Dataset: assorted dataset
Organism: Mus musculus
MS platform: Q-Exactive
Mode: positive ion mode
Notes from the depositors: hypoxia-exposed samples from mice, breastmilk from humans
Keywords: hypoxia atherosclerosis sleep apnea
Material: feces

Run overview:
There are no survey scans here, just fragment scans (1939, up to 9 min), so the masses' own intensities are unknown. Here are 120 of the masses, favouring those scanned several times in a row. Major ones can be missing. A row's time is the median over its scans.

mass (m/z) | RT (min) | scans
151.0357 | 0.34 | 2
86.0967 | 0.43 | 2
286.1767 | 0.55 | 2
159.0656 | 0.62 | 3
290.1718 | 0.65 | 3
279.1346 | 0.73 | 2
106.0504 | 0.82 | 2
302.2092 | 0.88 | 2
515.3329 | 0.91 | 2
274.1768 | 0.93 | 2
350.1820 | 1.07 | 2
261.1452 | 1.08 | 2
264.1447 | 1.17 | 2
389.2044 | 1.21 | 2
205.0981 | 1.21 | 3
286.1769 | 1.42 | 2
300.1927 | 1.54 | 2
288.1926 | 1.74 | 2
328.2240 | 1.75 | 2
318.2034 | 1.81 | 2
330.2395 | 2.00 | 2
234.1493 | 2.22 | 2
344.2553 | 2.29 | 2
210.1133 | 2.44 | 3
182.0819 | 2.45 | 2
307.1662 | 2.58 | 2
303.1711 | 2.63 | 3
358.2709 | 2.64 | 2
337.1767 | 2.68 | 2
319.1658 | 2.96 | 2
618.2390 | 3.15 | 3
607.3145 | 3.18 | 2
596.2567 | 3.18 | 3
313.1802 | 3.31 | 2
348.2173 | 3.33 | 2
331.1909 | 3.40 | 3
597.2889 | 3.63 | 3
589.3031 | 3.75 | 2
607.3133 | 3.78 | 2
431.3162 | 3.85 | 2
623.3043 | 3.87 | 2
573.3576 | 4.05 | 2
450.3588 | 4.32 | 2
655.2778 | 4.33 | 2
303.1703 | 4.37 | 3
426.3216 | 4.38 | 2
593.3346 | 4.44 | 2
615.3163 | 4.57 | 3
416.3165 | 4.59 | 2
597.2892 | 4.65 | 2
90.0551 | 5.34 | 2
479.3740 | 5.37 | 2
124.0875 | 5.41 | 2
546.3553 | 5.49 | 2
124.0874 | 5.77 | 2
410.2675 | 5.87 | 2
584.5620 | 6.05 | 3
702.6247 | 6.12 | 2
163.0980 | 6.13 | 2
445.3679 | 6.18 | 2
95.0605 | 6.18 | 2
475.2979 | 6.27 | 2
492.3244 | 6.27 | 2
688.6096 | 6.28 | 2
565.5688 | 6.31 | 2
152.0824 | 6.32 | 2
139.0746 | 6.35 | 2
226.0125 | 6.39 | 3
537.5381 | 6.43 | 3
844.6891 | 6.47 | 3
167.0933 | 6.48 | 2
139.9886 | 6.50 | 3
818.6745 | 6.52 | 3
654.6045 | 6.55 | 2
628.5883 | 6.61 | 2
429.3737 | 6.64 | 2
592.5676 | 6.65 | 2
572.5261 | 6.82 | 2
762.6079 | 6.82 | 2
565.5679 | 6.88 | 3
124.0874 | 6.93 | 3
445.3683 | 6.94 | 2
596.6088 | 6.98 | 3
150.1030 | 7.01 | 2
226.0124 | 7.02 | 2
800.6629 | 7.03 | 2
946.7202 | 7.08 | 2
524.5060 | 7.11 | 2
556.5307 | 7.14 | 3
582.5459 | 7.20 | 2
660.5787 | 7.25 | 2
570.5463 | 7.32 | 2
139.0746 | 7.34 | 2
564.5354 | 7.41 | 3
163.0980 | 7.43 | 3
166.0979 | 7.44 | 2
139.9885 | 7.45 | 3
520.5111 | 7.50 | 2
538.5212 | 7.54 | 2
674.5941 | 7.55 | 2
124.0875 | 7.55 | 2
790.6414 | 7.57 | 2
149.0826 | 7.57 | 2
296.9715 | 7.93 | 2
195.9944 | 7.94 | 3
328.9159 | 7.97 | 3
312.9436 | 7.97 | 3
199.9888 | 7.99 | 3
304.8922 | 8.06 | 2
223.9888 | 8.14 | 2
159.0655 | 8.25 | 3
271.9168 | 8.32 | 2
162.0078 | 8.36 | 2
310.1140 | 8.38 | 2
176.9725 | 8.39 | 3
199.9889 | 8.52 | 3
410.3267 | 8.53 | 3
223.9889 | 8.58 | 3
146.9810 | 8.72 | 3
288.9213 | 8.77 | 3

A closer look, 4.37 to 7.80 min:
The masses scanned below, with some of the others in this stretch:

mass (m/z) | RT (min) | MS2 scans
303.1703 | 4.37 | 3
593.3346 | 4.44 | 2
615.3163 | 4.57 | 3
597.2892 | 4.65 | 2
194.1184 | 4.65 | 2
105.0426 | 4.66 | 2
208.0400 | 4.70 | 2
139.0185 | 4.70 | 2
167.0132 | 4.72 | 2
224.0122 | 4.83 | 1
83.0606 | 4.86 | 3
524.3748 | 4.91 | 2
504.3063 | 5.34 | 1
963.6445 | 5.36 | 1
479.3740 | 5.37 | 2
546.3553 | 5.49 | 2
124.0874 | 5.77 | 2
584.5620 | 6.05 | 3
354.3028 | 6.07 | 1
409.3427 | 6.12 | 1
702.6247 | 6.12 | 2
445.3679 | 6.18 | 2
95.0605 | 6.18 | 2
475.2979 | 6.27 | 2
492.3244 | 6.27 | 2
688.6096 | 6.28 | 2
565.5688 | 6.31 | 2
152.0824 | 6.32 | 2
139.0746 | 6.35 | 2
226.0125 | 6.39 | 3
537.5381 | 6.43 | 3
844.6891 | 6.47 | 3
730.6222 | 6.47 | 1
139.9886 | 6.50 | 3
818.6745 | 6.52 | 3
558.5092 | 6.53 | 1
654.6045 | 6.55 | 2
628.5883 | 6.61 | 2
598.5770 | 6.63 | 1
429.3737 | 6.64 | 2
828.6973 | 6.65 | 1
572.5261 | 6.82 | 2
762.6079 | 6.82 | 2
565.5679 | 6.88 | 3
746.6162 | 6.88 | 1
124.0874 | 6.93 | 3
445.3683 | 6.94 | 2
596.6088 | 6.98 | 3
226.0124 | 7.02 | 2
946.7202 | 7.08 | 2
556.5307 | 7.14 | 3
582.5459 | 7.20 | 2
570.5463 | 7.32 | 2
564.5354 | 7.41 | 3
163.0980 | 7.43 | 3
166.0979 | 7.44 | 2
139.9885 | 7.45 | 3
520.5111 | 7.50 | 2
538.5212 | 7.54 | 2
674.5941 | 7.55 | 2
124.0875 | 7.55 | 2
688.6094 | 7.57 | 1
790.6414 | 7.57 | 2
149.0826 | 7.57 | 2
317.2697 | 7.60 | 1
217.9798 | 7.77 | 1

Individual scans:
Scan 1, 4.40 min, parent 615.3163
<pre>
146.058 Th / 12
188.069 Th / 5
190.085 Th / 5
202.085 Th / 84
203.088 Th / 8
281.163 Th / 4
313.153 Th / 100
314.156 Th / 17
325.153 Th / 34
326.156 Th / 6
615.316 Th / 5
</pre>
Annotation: [M+Na]+ of C33H44N4O6, probably Urobilinogen, CCC1=C(C)C(Cc2[nH]c(Cc3[nH]c(CC4NC(=O)C(C)=C4CC)c(C)c3CCC(=O)O)c(CCC(=O)O)c2C)NC1=O. Class: Tetrapyrroles and derivatives.
Ranked candidates for C33H44N4O6 [M+Na]+: Urobilinogen, CCC1=C(C)C(Cc2[nH]c(Cc3[nH]c(CC4NC(=O)C(C)=C4CC)c(C)c3CCC(=O)O)c(CCC(=O)O)c2C)NC1=O 0.73; CCC1=C(C)C(Cc2[nH]c(Cc3[nH]c(CC4NC(=O)C(CC)=C4C)c(C)c3CCC(=O)O)c(CCC(=O)O)c2C)NC1=O 0.08; something else 0.19
Peak assignments: 615.316 = C33H44N4NaO6+ (precursor); 281.163 = C16H22N2NaO+; 202.085 = C10H13NNaO2+; 190.085 = C9H13NNaO2+; 188.069 = C9H11NNaO2+; 146.058 = C7H9NNaO+

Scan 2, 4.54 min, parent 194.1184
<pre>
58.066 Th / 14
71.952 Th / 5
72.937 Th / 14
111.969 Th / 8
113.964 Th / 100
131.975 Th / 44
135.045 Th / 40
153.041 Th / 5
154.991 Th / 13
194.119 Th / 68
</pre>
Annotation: Ion formula probably C11H16NO2+. This scan alone may not settle the call. Much of the strong signal is not assigned to this ion.

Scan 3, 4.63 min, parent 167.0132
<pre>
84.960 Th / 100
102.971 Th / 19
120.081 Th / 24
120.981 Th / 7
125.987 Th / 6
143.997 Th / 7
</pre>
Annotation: Probably not a sample metabolite as such: calcium adduct ion, CaC5H7N2O2+.

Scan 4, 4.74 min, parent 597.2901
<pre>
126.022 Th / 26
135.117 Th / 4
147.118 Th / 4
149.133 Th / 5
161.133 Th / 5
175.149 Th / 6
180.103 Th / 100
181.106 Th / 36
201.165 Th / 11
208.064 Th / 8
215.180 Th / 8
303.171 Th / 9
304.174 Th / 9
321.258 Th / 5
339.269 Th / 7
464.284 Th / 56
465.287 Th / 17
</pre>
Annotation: [M+NH4]+ of C26H45NO9S2; probably Taurochenodeoxycholic acid 3-sulfate, CC(CCC(=O)NCCS(=O)(=O)O)C1CCC2C3C(O)CC4CC(OS(=O)(=O)O)CCC4(C)C3CCC12C or a near isomer. Class: Steroids and steroid derivatives.
Ranked candidates for C26H45NO9S2 [M+NH4]+: Taurochenodeoxycholic acid 3-sulfate, CC(CCC(=O)NCCS(=O)(=O)O)C1CCC2C3C(O)CC4CC(OS(=O)(=O)O)CCC4(C)C3CCC12C 0.44; Taurochenodeoxycholic acid 7-sulfate, CC(CCC(=O)NCCS(=O)(=O)O)C1CCC2C3C(OS(=O)(=O)O)CC4CC(O)CCC4(C)C3CCC12C 0.08; taurodeoxycholic acid 3-sulfate, CC(CCC(=O)NCCS(=O)(=O)O)C1CCC2C3CCC4CC(OS(=O)(=O)O)CCC4(C)C3CC(O)C12C 0.07; something else 0.41
Peak assignments: 339.269 = C24H35O+; 304.174 = C18H26NOS+; 303.171 = C17H23N2O3+; 215.180 = C16H23+; 208.064 = C7H14NO4S+; 201.165 = C15H21+; 180.103 = C10H14NO2+; 175.149 = C13H19+; 161.133 = C12H17+; 149.133 = C11H17+; 147.118 = C11H15+; 135.117 = C10H15+; 126.022 = C2H8NO3S+

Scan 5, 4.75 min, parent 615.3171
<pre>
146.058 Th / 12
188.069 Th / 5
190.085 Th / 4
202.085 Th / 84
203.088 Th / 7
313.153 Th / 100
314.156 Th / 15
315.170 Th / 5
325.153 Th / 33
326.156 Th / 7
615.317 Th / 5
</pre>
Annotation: [M+Na]+ of C33H44N4O6, probably Urobilinogen, CCC1=C(C)C(Cc2[nH]c(Cc3[nH]c(CC4NC(=O)C(C)=C4CC)c(C)c3CCC(=O)O)c(CCC(=O)O)c2C)NC1=O. Class: Tetrapyrroles and derivatives.
Ranked candidates for C33H44N4O6 [M+Na]+: Urobilinogen, CCC1=C(C)C(Cc2[nH]c(Cc3[nH]c(CC4NC(=O)C(C)=C4CC)c(C)c3CCC(=O)O)c(CCC(=O)O)c2C)NC1=O 0.73; CCC1=C(C)C(Cc2[nH]c(Cc3[nH]c(CC4NC(=O)C(CC)=C4C)c(C)c3CCC(=O)O)c(CCC(=O)O)c2C)NC1=O 0.08; something else 0.19
Peak assignments: 615.317 = C33H44N4NaO6+ (precursor); 315.170 = C16H24N2NaO3+; 202.085 = C10H13NNaO2+; 190.085 = C9H13NNaO2+; 188.069 = C9H11NNaO2+; 146.058 = C7H9NNaO+

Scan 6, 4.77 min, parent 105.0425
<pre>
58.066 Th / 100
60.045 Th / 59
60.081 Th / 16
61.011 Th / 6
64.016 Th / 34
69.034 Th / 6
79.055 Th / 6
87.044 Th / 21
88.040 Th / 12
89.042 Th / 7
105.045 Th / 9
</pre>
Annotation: Ion formula C4H6N2Na+; adduct and structure open. Another ion of the same compound would help confirm this. Much of the strong signal is not assigned to this ion.

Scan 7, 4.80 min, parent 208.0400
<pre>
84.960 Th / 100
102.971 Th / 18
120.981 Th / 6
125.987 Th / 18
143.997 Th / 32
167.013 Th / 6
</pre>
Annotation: Probably not a sample metabolite as such: calcium adduct ion, CaC7H10N3O2+.

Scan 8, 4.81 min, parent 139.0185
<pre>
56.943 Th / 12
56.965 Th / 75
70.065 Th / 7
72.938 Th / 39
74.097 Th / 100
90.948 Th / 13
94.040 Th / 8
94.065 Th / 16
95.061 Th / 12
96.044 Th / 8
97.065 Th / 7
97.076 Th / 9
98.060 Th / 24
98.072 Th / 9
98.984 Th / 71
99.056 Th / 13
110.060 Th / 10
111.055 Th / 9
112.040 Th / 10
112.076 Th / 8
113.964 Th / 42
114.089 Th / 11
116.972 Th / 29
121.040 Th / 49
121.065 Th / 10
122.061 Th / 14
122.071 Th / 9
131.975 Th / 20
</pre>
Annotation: Low-mass fragments fit 94.040 C4H4N3+.

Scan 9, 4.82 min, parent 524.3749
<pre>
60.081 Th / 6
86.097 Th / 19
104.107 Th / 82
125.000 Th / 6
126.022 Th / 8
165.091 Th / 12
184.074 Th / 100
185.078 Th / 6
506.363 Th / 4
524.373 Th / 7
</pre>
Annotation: Ion formula C26H55NO7P+; adduct and structure open. Class: Glycerophospholipids.
Peak assignments: 524.373 = C26H55NO7P+ (precursor); 506.363 = C26H53NO6P+ loss of H2O; 184.074 = C5H15NO4P+; 165.091 = C10H13O2+; 125.000 = C2H6O4P+; 104.107 = C5H14NO+; 86.097 = C5H12N+; 60.081 = C3H10N+

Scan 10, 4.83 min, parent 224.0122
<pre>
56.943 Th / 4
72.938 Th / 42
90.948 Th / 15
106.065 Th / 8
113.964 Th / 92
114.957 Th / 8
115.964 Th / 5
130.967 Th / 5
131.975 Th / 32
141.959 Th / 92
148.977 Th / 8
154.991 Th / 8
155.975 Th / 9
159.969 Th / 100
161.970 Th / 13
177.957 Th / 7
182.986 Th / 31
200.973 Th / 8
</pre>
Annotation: Reads as inorganic or metal-containing ion.

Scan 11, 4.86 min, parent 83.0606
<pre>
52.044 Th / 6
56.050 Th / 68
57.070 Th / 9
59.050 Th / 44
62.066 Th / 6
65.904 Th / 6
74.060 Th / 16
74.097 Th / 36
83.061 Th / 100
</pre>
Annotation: Tentatively Fomepizole, Cc1cn[nH]c1 (C4H6N2, [M+H]+).

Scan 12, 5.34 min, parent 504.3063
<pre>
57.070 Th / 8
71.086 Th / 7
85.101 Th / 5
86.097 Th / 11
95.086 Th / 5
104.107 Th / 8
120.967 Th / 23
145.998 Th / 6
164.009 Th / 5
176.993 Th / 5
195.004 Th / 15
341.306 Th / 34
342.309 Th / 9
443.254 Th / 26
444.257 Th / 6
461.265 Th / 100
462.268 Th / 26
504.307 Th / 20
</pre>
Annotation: C23H48NO7P, [M+Na]+: LPE 18:0 or an isomer (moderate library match). Class: lysophosphatidylethanolamine.
Peak assignments: 504.307 = C23H48NNaO7P+ (precursor); 461.265 = C21H43NaO7P+ loss of C2H5N; 443.254 = C21H41NaO6P+ loss of C2H7NO; 341.306 = C21H41O3+; 195.004 = C3H9NaO6P+; 176.993 = C3H7NaO5P+; 164.009 = C2H8NNaO4P+; 145.998 = C2H6NNaO3P+; 95.086 = C7H11+

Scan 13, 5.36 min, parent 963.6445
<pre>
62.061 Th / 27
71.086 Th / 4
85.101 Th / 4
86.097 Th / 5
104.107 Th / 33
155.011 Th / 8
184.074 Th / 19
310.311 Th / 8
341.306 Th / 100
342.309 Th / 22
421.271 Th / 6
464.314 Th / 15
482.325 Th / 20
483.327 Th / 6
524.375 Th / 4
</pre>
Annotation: Elutes with scan 12, and together they fit one molecule, C23H48NO7P, as [M+Na]+ there and [2M+H]+ here. The ion is then C46H97N2O14P2+.
Peak assignments: 482.325 = C23H49NO7P+; 464.314 = C23H47NO6P+; 421.271 = C23H37N2O5+; 341.306 = C21H41O3+; 310.311 = C20H40NO+; 184.074 = C5H15NO4P+; 155.011 = C3H8O5P+; 104.107 = C5H14NO+; 86.097 = C5H12N+; 85.101 = C6H13+; 71.086 = C5H11+; 62.061 = C2H8NO+

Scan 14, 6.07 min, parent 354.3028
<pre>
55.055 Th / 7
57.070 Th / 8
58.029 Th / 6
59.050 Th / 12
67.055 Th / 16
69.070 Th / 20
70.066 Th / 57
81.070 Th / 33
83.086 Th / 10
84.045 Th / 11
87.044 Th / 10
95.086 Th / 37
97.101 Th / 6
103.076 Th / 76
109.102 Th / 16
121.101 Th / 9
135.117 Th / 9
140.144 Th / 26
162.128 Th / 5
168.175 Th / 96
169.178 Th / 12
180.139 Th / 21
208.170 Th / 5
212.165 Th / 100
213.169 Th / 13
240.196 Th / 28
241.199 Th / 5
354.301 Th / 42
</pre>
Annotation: Low-mass fragments fit 140.144 C9H18N+, 135.117 C10H15+, 121.101 C9H13+, 109.102 C8H13+, 103.076 C5H11O2+, 97.101 C7H13+, 95.086 C7H11+, 87.044 C4H7O2+, 84.045 C4H6NO+, 83.086 C6H11+, 81.070 C6H9+, 70.066 C4H8N+, 69.070 C5H9+, 67.055 C5H7+, 59.050 C3H7O+, 58.029 C2H4NO+, 57.070 C4H9+, 55.055 C4H7+. Often a marker: 70.066 (proline immonium); isomers are possible.

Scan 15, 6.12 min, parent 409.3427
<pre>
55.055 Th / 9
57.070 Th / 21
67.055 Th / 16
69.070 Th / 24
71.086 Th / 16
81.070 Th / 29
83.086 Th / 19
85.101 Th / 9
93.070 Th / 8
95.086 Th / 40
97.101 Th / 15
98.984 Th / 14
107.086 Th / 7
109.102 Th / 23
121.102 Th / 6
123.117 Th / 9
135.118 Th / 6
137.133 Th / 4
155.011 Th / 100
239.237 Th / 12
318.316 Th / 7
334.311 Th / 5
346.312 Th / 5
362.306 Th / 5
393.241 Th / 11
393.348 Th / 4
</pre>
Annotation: Ion formula C24H45N2O3+; adduct and structure open.
Peak assignments: 362.306 = C23H40NO2+ loss of CH5NO; 346.312 = C23H40NO+ loss of CH5NO2; 334.311 = C22H40NO+ loss of C2H5NO2; 318.316 = C22H40N+ loss of C2H5NO3; 239.237 = C16H31O+; 137.133 = C10H17+; 135.118 = C10H15+; 123.117 = C9H15+; 121.102 = C9H13+; 109.102 = C8H13+; 107.086 = C8H11+; 97.101 = C7H13+; 95.086 = C7H11+; 93.070 = C7H9+; 85.101 = C6H13+; 83.086 = C6H11+; 81.070 = C6H9+; 71.086 = C5H11+; 69.070 = C5H9+; 67.055 = C5H7+; 57.070 = C4H9+; 55.055 = C4H7+

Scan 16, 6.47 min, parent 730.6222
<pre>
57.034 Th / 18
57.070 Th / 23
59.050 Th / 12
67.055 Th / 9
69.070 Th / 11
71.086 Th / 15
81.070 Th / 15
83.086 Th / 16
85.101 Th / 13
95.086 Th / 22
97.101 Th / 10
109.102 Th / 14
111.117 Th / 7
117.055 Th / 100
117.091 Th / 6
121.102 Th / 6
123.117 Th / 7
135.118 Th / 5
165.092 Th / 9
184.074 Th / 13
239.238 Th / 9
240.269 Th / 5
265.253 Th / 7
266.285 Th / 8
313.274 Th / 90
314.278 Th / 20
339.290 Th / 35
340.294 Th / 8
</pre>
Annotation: Tentative formulas, best first: C42H84NO8+ 0.63. If C42H84NO8+: assigned ions: 339.290 C21H39O3+, 313.274 C19H37O3+, 266.285 C18H36N+, 265.253 C18H33O+, 240.269 C16H34N+, 239.238 C16H31O+, 165.092 C10H13O2+, 135.118 C10H15+, 123.117 C9H15+, 121.102 C9H13+, 117.091 C6H13O2+, 117.055 C5H9O3+, 111.117 C8H15+, 109.102 C8H13+, 97.101 C7H13+, 95.086 C7H11+, 85.101 C6H13+, 83.086 C6H11+, 81.070 C6H9+, 71.086 C5H11+, 69.070 C5H9+, 67.055 C5H7+, 59.050 C3H7O+, 57.070 C4H9+, 57.034 C3H5O+.

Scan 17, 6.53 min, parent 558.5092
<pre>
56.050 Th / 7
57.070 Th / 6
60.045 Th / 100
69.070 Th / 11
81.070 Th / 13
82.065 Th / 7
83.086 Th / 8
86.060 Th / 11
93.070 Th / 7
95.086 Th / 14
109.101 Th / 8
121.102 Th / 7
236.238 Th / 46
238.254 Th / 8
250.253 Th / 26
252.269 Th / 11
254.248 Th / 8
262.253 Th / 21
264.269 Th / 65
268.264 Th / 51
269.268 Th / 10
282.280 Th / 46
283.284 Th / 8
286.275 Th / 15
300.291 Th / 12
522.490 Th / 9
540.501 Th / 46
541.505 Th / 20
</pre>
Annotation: C33H68NO5+; most likely C33H67NO5 as [M+H]+. No structure assigned. Class: Sphingolipids.
Peak assignments: 540.501 = C33H66NO4+ loss of H2O; 522.490 = C33H64NO3+ loss of 2 H2O; 300.291 = C18H38NO2+; 286.275 = C17H36NO2+; 282.280 = C18H36NO+; 268.264 = C17H34NO+; 264.269 = C18H34N+; 262.253 = C18H32N+; 254.248 = C16H32NO+; 252.269 = C17H34N+; 250.253 = C17H32N+; 238.254 = C16H32N+; 236.238 = C16H30N+; 121.102 = C9H13+; 109.101 = C8H13+; 95.086 = C7H11+; 93.070 = C7H9+; 86.060 = C4H8NO+; 83.086 = C6H11+; 82.065 = C5H8N+; 81.070 = C6H9+; 69.070 = C5H9+; 60.045 = C2H6NO+; 57.070 = C4H9+; 56.050 = C3H6N+

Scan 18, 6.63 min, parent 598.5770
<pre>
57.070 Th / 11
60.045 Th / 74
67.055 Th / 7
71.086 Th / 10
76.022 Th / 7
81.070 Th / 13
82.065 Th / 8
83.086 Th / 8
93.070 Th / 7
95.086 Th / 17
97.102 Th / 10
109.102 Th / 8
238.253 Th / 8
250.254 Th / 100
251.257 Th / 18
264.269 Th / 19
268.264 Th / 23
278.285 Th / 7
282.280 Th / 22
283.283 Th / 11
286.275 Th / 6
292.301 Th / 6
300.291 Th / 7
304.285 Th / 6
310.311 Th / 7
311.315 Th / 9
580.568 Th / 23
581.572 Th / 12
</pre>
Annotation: C37H76NO4+; most likely C37H75NO4 as [M+H]+. No structure assigned.
Peak assignments: 580.568 = C37H74NO3+ loss of H2O; 310.311 = C20H40NO+; 304.285 = C17H38NO3+; 300.291 = C18H38NO2+; 292.301 = C20H38N+; 286.275 = C17H36NO2+; 282.280 = C18H36NO+; 278.285 = C19H36N+; 268.264 = C17H34NO+; 264.269 = C18H34N+; 250.254 = C17H32N+; 238.253 = C16H32N+; 109.102 = C8H13+; 97.102 = C7H13+; 95.086 = C7H11+; 93.070 = C7H9+; 83.086 = C6H11+; 82.065 = C5H8N+; 81.070 = C6H9+; 71.086 = C5H11+; 67.055 = C5H7+; 60.045 = C2H6NO+; 57.070 = C4H9+

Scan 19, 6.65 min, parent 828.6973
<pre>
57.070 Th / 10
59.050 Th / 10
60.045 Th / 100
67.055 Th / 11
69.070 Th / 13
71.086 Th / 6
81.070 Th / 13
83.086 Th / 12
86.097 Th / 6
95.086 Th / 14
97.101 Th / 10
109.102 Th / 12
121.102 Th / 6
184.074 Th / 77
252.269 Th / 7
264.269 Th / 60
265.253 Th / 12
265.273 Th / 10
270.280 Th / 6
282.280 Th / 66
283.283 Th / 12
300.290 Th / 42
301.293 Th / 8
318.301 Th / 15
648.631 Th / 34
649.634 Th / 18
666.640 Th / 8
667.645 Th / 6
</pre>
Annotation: Low-mass fragments fit 121.102 C9H13+, 109.102 C8H13+, 97.101 C7H13+, 95.086 C7H11+, 86.097 C5H12N+, 83.086 C6H11+, 81.070 C6H9+, 71.086 C5H11+, 69.070 C5H9+, 67.055 C5H7+, 60.045 C2H6NO+, 59.050 C3H7O+, 57.070 C4H9+.

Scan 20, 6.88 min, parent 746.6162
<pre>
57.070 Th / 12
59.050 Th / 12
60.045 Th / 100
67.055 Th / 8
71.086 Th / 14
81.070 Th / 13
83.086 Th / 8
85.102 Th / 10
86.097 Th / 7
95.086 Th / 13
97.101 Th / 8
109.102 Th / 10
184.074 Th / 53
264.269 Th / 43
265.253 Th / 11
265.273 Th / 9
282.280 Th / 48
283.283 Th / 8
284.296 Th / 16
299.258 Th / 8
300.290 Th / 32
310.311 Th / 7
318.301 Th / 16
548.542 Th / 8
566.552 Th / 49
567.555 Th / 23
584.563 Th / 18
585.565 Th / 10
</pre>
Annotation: Precursor loses C6H10O5 to 584.563, C6H12O6 to 566.552. Low-mass fragments fit 109.102 C8H13+, 97.101 C7H13+, 95.086 C7H11+, 86.097 C5H12N+, 85.102 C6H13+, 83.086 C6H11+, 81.070 C6H9+, 71.086 C5H11+, 67.055 C5H7+, 60.045 C2H6NO+, 59.050 C3H7O+, 57.070 C4H9+.

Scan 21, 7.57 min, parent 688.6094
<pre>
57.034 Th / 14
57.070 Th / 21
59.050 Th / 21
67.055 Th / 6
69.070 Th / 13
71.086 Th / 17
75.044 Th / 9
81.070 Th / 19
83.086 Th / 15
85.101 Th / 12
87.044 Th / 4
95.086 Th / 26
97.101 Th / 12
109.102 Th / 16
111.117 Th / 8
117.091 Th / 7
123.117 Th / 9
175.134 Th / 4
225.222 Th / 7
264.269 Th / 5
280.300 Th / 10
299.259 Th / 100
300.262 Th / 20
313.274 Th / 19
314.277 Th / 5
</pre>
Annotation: Tentative formulas, best first: C40H82NO7+ 0.87. If C40H82NO7+: assigned product ions: 313.274 C19H37O3+, 299.259 C18H35O3+, 280.300 C19H38N+, 264.269 C18H34N+, 225.222 C15H29O+, 175.134 C9H19O3+, 123.117 C9H15+, 117.091 C6H13O2+, 111.117 C8H15+, 109.102 C8H13+, 97.101 C7H13+, 95.086 C7H11+, 87.044 C4H7O2+, 85.101 C6H13+, 83.086 C6H11+, 81.070 C6H9+, 75.044 C3H7O2+, 71.086 C5H11+, 69.070 C5H9+, 67.055 C5H7+, 59.050 C3H7O+, 57.070 C4H9+, 57.034 C3H5O+.

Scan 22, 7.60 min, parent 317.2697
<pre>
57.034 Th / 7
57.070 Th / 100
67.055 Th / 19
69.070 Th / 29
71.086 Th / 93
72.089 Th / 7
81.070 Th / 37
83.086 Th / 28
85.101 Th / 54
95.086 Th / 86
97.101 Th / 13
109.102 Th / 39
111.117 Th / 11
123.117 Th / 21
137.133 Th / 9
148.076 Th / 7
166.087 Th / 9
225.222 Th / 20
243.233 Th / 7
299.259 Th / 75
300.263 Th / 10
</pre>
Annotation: Tentatively the lipid MG 15:0 (C18H36O4, [M+H]+).
Peak assignments: 299.259 = C18H35O3+ loss of H2O; 243.233 = C15H31O2+ loss of C3H6O2; 225.222 = C15H29O+ loss of C3H8O3; 137.133 = C10H17+; 123.117 = C9H15+; 111.117 = C8H15+; 109.102 = C8H13+; 97.101 = C7H13+; 95.086 = C7H11+; 85.101 = C6H13+; 83.086 = C6H11+; 81.070 = C6H9+; 71.086 = C5H11+; 69.070 = C5H9+; 67.055 = C5H7+; 57.070 = C4H9+; 57.034 = C3H5O+

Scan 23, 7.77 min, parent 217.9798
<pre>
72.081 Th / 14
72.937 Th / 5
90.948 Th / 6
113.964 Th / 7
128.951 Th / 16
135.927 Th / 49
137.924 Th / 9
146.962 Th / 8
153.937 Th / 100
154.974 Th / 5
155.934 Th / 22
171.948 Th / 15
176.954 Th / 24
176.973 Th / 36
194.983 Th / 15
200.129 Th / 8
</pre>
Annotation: Reads as inorganic or metal-containing ion.

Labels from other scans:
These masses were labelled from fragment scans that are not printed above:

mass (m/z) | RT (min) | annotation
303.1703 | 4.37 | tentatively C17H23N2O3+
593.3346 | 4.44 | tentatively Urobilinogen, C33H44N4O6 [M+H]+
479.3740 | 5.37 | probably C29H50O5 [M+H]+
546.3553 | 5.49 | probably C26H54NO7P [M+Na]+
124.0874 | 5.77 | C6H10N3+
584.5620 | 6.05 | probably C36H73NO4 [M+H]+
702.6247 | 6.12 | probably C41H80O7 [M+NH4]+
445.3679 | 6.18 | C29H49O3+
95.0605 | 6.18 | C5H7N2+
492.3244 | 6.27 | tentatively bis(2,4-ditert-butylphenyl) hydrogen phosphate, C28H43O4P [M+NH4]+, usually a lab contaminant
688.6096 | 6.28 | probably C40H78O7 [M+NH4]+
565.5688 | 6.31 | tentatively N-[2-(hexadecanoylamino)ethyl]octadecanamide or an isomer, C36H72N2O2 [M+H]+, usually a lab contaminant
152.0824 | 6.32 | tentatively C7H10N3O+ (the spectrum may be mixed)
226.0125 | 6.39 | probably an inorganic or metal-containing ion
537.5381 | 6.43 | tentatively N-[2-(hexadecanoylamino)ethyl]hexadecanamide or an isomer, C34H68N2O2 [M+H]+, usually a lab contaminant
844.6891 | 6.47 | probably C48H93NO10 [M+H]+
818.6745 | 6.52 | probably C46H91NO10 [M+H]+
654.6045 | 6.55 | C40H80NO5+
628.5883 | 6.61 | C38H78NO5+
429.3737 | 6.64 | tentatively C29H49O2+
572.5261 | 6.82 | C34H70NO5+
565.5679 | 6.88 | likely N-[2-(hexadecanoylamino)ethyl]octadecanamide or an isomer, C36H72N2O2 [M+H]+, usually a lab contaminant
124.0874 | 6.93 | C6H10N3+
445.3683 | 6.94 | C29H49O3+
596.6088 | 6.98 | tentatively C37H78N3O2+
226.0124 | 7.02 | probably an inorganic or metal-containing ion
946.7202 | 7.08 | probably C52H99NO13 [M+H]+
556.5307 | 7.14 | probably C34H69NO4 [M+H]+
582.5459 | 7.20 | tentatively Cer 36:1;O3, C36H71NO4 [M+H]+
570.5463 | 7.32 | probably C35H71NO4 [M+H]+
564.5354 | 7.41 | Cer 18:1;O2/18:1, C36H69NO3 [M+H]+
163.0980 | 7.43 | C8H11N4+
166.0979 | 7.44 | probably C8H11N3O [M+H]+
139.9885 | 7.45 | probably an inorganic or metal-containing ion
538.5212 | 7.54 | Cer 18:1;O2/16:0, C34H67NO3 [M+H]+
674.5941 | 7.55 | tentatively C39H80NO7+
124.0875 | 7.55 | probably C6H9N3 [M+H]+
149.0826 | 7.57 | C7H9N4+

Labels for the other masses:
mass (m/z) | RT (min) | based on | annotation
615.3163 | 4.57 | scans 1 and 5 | likely Urobilinogen, C33H44N4O6 [M+Na]+
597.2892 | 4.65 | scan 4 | likely Taurochenodeoxycholic acid 3-sulfate or an isomer, C26H45NO9S2 [M+NH4]+
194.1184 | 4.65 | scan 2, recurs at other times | tentatively C11H16NO2+ (the spectrum may be mixed) (perhaps background, or a peak's tail)
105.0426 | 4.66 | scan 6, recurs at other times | probably C4H6N2Na+ (the spectrum may be mixed) (perhaps background, or a peak's tail)
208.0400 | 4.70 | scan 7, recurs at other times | probably a calcium adduct ion (perhaps background, or a peak's tail)
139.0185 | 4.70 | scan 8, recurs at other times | not assigned (perhaps background, or a peak's tail)
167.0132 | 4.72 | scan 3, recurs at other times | probably a calcium adduct ion (perhaps background, or a peak's tail)
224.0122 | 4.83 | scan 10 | probably an inorganic or metal-containing ion
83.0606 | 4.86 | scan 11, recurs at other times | tentatively Fomepizole, C4H6N2 [M+H]+ (perhaps background, or a peak's tail)
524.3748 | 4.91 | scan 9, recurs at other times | C26H55NO7P+ (perhaps background, or a peak's tail)
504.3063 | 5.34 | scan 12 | tentatively LPE 18:0 or an isomer, C23H48NO7P [M+Na]+
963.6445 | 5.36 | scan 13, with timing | probably [2M+H]+ of the molecule that gives 504.3063 (tentatively LPE 18:0 or an isomer)
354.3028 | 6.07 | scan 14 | not assigned
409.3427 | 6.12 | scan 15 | C24H45N2O3+
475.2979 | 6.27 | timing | probably [M+H]+ of the molecule that gives 492.3244 (C28H43O4P), usually a lab contaminant
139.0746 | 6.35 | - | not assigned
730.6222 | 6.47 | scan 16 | not assigned
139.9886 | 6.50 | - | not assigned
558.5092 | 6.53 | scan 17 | probably C33H67NO5 [M+H]+
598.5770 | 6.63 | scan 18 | probably C37H75NO4 [M+H]+
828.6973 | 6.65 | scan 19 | not assigned
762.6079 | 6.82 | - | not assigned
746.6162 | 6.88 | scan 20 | not assigned
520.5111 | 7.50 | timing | probably [M+H-H2O]+ of the molecule that gives 538.5212 (Cer 18:1;O2/16:0)
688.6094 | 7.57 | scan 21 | not assigned
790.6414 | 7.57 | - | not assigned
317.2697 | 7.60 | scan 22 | tentatively MG 15:0, C18H36O4 [M+H]+
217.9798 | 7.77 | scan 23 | probably an inorganic or metal-containing ion

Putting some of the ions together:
- At 5.34 min, 2 masses probably come from one molecule, tentatively LPE 18:0 or an isomer (C23H48NO7P): 504.3063 [M+Na]+ and 963.6445 [2M+H]+.
- At 6.27 min, 2 masses probably come from one molecule, tentatively bis(2,4-ditert-butylphenyl) hydrogen phosphate (C28H43O4P), usually a lab contaminant: 492.3244 [M+NH4]+ and 475.2979 [M+H]+.
- At 7.54 min, 2 masses probably come from one molecule, Cer 18:1;O2/16:0 (C34H67NO3): 538.5212 [M+H]+ and 520.5111 [M+H-H2O]+.